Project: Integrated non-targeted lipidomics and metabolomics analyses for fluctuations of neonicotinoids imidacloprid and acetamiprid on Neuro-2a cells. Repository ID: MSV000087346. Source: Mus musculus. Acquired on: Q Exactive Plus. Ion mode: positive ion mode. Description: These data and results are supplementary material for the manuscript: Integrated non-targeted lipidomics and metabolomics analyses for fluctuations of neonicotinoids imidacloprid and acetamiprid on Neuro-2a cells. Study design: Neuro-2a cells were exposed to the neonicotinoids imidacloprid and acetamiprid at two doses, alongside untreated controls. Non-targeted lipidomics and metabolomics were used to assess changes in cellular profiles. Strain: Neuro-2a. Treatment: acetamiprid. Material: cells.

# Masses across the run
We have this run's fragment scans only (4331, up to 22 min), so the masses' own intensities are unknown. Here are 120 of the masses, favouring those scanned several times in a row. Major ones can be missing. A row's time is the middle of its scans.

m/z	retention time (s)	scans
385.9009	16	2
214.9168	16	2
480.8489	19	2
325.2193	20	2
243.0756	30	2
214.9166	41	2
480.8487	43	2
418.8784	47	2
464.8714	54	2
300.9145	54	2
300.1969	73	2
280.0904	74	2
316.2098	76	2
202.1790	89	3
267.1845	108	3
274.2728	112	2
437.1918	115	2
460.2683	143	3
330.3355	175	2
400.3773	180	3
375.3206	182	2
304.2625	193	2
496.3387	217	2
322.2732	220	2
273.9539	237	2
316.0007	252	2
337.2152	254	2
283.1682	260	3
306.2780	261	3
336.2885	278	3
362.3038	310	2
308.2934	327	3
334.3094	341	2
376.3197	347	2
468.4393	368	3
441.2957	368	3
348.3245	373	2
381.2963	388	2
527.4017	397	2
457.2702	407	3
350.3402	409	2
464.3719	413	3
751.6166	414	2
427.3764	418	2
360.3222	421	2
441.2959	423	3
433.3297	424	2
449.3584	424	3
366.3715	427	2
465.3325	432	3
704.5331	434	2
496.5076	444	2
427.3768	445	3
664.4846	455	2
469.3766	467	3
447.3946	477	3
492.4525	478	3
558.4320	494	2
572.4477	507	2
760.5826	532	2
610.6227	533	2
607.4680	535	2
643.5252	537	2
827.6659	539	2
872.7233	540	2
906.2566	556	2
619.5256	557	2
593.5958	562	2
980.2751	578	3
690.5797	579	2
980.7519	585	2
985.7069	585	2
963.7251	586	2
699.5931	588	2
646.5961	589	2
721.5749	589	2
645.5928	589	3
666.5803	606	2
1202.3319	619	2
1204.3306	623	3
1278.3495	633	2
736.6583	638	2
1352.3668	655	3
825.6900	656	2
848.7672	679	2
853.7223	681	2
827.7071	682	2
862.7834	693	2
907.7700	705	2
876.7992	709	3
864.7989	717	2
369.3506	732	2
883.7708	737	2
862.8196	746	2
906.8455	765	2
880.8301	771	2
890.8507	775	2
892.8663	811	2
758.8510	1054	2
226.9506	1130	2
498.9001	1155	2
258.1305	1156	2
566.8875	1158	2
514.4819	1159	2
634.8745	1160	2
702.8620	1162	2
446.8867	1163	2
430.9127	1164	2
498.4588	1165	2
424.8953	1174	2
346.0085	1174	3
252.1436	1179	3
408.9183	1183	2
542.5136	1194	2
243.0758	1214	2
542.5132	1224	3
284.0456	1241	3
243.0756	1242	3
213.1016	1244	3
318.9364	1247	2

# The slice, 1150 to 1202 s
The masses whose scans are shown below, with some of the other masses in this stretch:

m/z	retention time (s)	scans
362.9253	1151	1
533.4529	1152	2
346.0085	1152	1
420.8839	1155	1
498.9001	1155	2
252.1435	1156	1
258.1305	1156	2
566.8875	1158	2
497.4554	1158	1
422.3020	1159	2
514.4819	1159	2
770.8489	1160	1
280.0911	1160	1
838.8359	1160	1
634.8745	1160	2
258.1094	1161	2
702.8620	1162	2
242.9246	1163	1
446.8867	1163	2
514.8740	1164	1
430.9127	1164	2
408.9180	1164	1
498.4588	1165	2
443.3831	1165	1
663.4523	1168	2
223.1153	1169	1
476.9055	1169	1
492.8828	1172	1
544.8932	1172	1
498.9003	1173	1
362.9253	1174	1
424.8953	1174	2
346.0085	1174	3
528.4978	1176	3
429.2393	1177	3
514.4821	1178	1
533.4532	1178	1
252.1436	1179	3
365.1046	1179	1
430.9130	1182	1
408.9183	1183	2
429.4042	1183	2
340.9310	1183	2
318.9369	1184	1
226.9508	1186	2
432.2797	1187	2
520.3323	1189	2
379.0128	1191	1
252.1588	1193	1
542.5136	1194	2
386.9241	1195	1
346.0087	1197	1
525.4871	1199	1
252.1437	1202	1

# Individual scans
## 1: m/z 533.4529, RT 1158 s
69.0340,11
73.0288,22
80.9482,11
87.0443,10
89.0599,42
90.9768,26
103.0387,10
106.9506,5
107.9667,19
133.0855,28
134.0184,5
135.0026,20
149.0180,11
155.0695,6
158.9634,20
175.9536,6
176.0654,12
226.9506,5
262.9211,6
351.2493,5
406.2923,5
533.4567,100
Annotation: Ion formula probably C32H62NaO4+. Another ion of the same compound would help confirm this.

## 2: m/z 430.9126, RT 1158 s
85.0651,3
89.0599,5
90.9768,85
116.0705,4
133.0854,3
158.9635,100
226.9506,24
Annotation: Reads as salt cluster ion. Estimated probability 0.84.

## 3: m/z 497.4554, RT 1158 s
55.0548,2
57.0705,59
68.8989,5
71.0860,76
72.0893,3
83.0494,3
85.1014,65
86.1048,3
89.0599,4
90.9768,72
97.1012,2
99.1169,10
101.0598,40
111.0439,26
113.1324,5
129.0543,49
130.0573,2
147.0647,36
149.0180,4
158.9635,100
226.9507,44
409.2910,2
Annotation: Small ions: 129.0543 C6H9O3+, 111.0439 C6H7O2+, 101.0598 C5H9O2+, 99.1169 C7H15+, 85.1014 C6H13+, 71.0860 C5H11+, 57.0705 C4H9+.

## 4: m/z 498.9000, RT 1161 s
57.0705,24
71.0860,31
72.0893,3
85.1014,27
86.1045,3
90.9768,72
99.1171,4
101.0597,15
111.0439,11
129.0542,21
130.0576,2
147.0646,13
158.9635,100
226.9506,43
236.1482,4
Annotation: Reads as salt cluster ion. Estimated probability 0.96.

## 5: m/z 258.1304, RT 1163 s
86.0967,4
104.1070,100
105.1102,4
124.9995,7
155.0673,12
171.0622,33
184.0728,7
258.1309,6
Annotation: Candidate ion formulas, none certain: C10H21NNaO5+ 0.14. Small ions: 104.1070 C5H14NO+. Commonly read as 104.1070 (choline), though other structures fit.

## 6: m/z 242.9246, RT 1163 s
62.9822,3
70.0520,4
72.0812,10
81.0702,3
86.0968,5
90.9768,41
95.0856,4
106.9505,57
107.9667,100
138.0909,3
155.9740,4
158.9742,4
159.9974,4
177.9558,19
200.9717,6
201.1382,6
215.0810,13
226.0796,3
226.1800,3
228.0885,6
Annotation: No confident match or formula.

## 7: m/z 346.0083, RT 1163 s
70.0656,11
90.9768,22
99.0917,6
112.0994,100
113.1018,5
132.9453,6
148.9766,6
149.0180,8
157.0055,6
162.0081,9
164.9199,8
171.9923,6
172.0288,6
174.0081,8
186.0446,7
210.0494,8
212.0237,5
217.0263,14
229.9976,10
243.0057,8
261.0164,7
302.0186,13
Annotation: Probably not a sample metabolite as such: iron adduct ion, FeC10H14N2O8+. This scan alone may not settle the call. Estimated probability 0.70.

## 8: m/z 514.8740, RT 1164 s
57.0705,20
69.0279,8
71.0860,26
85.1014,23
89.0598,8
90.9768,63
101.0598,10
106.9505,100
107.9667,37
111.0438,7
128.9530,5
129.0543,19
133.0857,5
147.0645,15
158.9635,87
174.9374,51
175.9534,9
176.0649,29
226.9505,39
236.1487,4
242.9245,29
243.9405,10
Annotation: Reads as inorganic or metal-containing ion. Estimated probability 0.80.

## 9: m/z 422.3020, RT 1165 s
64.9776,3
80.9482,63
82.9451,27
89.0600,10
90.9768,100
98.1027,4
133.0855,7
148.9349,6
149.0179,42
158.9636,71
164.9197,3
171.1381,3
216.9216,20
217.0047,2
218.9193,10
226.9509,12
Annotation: Ion formula probably C23H45KNO3+. Another ion of the same compound would help confirm this. Some main peaks are unassigned, so the spectrum may be mixed.

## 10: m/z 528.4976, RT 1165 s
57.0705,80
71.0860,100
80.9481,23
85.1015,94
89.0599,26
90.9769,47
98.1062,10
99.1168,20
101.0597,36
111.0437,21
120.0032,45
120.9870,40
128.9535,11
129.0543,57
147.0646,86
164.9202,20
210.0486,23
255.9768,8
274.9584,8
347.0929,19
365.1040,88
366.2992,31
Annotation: Ion formula probably C32H66NO4+. Estimated probability 0.52.
Assigned peaks: m/z 57.0705 C4H9+; m/z 71.0860 C5H11+; m/z 85.1015 C6H13+; m/z 99.1168 C7H15+; m/z 101.0597 C5H9O2+; m/z 111.0437 C6H7O2+; m/z 129.0543 C6H9O3+; m/z 147.0646 C6H11O4+

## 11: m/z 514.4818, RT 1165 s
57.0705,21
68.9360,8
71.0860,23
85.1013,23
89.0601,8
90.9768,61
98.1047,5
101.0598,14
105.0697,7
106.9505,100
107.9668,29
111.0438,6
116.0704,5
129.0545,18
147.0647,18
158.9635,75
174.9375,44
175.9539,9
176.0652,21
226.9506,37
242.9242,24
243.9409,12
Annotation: Small ions: 129.0545 C6H9O3+, 116.0704 C5H10NO2+, 111.0438 C6H7O2+, 105.0697 C8H9+, 101.0598 C5H9O2+, 89.0601 C4H9O2+, 85.1013 C6H13+, 71.0860 C5H11+, 57.0705 C4H9+.

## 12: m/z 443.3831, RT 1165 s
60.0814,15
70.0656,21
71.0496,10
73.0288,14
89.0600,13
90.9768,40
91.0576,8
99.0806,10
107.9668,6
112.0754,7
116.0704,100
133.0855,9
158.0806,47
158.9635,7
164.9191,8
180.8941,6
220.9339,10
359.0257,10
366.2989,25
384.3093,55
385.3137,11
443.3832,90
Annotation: Candidate ion formulas, none certain: C25H51N2O4+ 0.53. The first would be C25H50N2O4 as [M+H]+. If C25H51N2O4+: peaks explained: 384.3093 C22H42NO4+, 366.2989 C22H40NO3+, 158.0806 C7H12NO3+, 116.0704 C5H10NO2+, 112.0754 C6H10NO+, 99.0806 C6H11O+, 73.0288 C3H5O2+, 71.0496 C4H7O+, 70.0656 C4H8N+, 60.0814 C3H10N+.

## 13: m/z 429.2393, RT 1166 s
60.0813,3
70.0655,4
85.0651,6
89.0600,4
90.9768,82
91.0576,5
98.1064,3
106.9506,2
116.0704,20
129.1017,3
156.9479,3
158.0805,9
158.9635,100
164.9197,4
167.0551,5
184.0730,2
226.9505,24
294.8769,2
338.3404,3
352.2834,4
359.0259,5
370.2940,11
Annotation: Small ions: 116.0704 C5H10NO2+, 85.0651 C5H9O+.

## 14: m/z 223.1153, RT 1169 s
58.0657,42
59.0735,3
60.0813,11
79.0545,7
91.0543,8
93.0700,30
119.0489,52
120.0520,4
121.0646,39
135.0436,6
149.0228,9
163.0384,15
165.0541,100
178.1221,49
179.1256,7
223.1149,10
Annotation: Ion formula probably C12H16NO3+. The selected precursor is its M+1 isotope peak. Estimated probability 0.87.

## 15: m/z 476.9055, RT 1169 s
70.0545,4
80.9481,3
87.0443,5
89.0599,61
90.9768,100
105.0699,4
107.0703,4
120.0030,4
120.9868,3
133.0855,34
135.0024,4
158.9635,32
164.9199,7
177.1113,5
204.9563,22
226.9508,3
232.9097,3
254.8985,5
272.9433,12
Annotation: Reads as inorganic or metal-containing ion. Estimated probability 0.80.

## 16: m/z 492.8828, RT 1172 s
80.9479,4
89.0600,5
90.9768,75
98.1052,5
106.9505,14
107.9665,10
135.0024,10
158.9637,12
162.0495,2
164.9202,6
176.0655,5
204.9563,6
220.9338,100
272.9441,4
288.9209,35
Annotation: Reads as inorganic or metal-containing ion. Estimated probability 0.80.

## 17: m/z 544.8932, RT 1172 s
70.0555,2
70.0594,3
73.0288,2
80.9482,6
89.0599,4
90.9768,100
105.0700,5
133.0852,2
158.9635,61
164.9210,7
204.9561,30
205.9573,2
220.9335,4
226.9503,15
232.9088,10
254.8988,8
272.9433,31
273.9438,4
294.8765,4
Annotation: Reads as inorganic or metal-containing ion. Estimated probability 0.80.

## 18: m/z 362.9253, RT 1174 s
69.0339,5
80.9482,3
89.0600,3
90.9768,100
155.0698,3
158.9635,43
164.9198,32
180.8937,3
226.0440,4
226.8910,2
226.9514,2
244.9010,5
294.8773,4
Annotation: Reads as salt cluster ion. Estimated probability 0.80.

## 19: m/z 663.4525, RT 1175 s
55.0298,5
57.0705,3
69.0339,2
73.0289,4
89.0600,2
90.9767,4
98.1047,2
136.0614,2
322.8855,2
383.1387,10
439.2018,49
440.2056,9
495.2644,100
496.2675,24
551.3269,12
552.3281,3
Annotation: Likely Tris(2,4-di-tert-butylphenyl)phosphate, CC(C)(C)c1ccc(OP(=O)(Oc2ccc(C(C)(C)C)cc2C(C)(C)C)Oc2ccc(C(C)(C)C)cc2C(C)(C)C)c(C(C)(C)C)c1 (C42H63O4P, [M+H]+). Estimated probability 0.80.
Assigned peaks: m/z 439.2018 C26H32O4P+; m/z 495.2644 C30H40O4P+; m/z 551.3269 C34H48O4P+
Structure candidates for C42H63O4P [M+H]+, most likely first: Tris(2,4-di-tert-butylphenyl)phosphate, CC(C)(C)c1ccc(OP(=O)(Oc2ccc(C(C)(C)C)cc2C(C)(C)C)Oc2ccc(C(C)(C)C)cc2C(C)(C)C)c(C(C)(C)C)c1: 0.80; not listed: 0.20

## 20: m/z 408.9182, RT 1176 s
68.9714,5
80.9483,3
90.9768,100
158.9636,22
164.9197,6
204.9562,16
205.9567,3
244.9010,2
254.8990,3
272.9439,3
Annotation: Reads as inorganic or metal-containing ion. Estimated probability 0.80.

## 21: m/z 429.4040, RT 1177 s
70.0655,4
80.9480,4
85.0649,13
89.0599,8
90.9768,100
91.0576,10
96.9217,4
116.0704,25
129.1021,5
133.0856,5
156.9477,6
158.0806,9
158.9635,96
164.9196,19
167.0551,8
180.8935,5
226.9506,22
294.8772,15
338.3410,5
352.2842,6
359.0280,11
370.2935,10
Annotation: Small ions: 129.1021 C6H13N2O+, 116.0704 C5H10NO2+, 89.0599 C4H9O2+, 85.0649 C5H9O+.

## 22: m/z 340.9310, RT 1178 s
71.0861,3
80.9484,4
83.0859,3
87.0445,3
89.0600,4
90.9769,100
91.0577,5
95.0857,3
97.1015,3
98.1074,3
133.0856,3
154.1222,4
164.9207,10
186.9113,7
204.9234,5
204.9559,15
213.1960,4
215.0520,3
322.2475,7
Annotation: Reads as inorganic or metal-containing ion. This scan alone may not settle the call. Estimated probability 0.78.

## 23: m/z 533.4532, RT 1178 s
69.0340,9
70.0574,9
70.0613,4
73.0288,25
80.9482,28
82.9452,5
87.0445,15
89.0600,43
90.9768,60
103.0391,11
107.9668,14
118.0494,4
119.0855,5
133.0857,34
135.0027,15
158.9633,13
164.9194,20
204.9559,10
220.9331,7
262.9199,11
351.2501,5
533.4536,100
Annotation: Ion formula probably C32H62NaO4+. Another ion of the same compound would help confirm this.

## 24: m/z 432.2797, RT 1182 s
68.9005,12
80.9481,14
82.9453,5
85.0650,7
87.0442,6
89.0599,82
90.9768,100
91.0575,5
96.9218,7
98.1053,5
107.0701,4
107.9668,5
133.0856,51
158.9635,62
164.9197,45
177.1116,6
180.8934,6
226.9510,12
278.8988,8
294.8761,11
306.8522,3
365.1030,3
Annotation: Ion formula probably C18H42NO10+. Some main peaks are unassigned, so the spectrum may be mixed.

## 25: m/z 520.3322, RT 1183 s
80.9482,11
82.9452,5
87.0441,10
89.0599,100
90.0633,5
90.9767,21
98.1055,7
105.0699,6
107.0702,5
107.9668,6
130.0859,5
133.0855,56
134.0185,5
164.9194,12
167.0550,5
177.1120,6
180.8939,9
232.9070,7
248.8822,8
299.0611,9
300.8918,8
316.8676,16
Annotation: [M+NH4]+ of C22H46O12; probably undecaethylene glycol, OCCOCCOCCOCCOCCOCCOCCOCCOCCOCCOCCO or a near isomer. Estimated probability 0.88. Class: Organooxygen compounds.
Assigned peaks: m/z 87.0441 C4H7O2+; m/z 89.0599 C4H9O2+; m/z 105.0699 C8H9+; m/z 107.0702 C4H11O3+; m/z 133.0855 C6H13O3+; m/z 167.0550 C5H11O6+; m/z 177.1120 C8H17O4+
Structure candidates for C22H46O12 [M+NH4]+, most likely first: undecaethylene glycol, OCCOCCOCCOCCOCCOCCOCCOCCOCCOCCOCCO: 0.39; not listed: 0.61

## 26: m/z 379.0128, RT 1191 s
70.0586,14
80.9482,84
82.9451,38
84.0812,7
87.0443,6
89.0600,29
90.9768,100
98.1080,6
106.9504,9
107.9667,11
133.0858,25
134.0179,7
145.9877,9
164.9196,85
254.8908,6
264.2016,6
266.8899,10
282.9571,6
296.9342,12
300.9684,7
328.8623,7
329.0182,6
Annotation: Reads as inorganic or metal-containing ion. Estimated probability 0.80.

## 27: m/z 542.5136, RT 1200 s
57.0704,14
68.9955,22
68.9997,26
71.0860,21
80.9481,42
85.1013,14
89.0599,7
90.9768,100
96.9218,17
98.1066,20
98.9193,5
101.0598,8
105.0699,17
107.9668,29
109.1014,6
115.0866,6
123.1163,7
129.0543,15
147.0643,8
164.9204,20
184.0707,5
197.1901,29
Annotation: Small ions: 129.0543 C6H9O3+, 115.0866 C5H11N2O+, 109.1014 C8H13+, 105.0699 C8H9+, 101.0598 C5H9O2+, 89.0599 C4H9O2+, 85.1013 C6H13+, 71.0860 C5H11+, 57.0704 C4H9+.

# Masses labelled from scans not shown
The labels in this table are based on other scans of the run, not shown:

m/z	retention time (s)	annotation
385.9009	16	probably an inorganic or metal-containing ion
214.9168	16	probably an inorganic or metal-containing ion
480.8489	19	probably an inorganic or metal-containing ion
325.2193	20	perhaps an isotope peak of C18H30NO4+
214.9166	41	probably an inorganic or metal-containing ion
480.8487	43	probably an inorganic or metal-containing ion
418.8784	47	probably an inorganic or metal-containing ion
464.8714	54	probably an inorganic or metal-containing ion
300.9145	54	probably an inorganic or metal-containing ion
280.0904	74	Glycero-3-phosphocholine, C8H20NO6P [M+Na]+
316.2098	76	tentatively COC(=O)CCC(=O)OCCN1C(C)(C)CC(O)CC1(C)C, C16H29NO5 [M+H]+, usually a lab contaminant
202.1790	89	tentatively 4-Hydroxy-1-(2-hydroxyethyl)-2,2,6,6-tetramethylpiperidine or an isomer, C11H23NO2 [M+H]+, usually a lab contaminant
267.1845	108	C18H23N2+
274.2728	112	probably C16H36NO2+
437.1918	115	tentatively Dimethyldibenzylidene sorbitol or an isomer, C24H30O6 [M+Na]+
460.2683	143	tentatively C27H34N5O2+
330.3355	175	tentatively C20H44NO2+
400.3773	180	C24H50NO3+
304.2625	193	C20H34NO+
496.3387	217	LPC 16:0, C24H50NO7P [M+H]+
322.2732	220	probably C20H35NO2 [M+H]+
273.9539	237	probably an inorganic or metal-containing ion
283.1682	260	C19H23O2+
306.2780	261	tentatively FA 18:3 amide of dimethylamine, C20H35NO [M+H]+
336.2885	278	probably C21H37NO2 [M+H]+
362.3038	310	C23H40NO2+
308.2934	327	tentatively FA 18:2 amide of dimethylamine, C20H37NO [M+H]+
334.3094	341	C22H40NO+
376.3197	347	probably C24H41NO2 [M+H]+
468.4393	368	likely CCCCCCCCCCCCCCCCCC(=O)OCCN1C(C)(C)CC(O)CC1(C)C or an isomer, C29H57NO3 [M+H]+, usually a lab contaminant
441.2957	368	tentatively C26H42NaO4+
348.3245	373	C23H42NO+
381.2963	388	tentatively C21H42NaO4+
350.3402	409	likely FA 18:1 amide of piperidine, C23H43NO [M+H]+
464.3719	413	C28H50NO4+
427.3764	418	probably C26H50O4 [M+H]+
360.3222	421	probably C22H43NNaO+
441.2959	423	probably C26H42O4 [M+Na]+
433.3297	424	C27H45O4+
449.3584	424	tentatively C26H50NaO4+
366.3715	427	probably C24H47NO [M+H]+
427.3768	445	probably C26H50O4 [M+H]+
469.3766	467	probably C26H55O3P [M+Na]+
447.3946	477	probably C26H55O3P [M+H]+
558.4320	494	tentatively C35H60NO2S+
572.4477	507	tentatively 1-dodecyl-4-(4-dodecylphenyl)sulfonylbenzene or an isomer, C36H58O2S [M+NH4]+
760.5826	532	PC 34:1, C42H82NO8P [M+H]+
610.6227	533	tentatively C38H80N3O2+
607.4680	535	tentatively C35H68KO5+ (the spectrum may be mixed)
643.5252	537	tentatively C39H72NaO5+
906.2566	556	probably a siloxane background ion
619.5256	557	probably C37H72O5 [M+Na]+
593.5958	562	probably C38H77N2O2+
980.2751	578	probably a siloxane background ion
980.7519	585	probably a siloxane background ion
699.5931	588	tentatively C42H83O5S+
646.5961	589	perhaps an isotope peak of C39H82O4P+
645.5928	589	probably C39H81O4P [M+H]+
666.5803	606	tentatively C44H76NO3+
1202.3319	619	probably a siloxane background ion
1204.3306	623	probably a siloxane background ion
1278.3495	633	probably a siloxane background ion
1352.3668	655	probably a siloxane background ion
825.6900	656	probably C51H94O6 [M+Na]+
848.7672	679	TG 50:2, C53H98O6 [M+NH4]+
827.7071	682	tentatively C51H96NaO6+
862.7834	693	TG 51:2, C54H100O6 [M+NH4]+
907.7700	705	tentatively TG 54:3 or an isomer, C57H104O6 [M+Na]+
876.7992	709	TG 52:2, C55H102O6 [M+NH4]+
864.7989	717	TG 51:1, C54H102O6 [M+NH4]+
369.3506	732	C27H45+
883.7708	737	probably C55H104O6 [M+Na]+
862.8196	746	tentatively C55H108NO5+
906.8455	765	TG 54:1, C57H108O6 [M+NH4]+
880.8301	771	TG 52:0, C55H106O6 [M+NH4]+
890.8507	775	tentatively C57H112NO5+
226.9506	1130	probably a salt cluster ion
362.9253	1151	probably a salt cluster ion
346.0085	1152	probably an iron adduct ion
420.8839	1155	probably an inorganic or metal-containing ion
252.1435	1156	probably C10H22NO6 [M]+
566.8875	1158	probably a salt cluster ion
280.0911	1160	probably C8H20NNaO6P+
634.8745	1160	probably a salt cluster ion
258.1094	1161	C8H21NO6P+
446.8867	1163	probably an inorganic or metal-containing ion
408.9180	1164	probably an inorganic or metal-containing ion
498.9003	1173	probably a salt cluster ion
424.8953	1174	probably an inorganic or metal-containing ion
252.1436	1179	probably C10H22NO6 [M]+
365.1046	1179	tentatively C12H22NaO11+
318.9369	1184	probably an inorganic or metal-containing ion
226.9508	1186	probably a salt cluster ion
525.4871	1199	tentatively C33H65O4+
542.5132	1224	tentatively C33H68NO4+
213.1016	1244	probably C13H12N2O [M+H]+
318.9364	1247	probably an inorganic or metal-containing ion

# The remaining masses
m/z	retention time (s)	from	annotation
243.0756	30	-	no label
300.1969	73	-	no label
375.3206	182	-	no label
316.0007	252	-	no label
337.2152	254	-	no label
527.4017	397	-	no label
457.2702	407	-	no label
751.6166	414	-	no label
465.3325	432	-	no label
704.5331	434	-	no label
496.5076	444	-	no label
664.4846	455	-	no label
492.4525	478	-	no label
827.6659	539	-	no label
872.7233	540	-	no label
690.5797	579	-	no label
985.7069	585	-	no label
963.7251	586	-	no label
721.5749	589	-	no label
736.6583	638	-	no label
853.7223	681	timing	probably [M+Na]+ of the molecule that gives 848.7672 (TG 50:2)
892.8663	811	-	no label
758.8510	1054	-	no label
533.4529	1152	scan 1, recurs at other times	tentatively C32H62NaO4+ (perhaps background, or a peak's tail)
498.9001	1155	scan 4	probably a salt cluster ion
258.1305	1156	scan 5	no label
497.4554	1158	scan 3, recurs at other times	no label (perhaps background, or a peak's tail)
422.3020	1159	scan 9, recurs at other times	tentatively C23H45KNO3+ (the spectrum may be mixed) (perhaps background, or a peak's tail)
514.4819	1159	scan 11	no label
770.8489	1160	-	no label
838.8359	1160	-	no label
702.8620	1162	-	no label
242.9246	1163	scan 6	no label
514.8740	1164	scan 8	probably an inorganic or metal-containing ion
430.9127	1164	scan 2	probably a salt cluster ion
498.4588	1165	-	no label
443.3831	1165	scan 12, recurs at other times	no label (perhaps background, or a peak's tail)
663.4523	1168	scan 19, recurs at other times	likely Tris(2,4-di-tert-butylphenyl)phosphate, C42H63O4P [M+H]+, usually a lab contaminant (perhaps background, or a peak's tail)
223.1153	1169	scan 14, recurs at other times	perhaps an isotope peak of C12H16NO3+ (perhaps background, or a peak's tail)
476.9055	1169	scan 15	probably an inorganic or metal-containing ion
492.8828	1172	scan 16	probably an inorganic or metal-containing ion
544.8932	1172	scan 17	probably an inorganic or metal-containing ion
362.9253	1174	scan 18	probably a salt cluster ion
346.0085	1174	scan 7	probably an iron adduct ion
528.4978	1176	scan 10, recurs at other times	tentatively C32H66NO4+ (perhaps background, or a peak's tail)
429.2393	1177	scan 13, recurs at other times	no label (perhaps background, or a peak's tail)
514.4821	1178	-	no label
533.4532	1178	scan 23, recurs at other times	tentatively C32H62NaO4+ (perhaps background, or a peak's tail)
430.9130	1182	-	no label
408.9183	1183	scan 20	probably an inorganic or metal-containing ion
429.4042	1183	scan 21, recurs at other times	no label (perhaps background, or a peak's tail)
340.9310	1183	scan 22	probably an inorganic or metal-containing ion
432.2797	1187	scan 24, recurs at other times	tentatively C18H42NO10+ (the spectrum may be mixed) (perhaps background, or a peak's tail)
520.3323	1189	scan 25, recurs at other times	likely undecaethylene glycol or an isomer, C22H46O12 [M+NH4]+, usually a lab contaminant (perhaps background, or a peak's tail)
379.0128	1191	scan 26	probably an inorganic or metal-containing ion
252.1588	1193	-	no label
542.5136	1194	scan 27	no label
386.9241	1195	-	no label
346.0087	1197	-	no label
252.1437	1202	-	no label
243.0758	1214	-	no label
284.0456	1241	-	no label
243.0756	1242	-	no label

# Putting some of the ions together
- At 679 s, 2 masses probably come from one molecule, TG 50:2 (C53H98O6): 848.7672 [M+NH4]+ and 853.7223 [M+Na]+.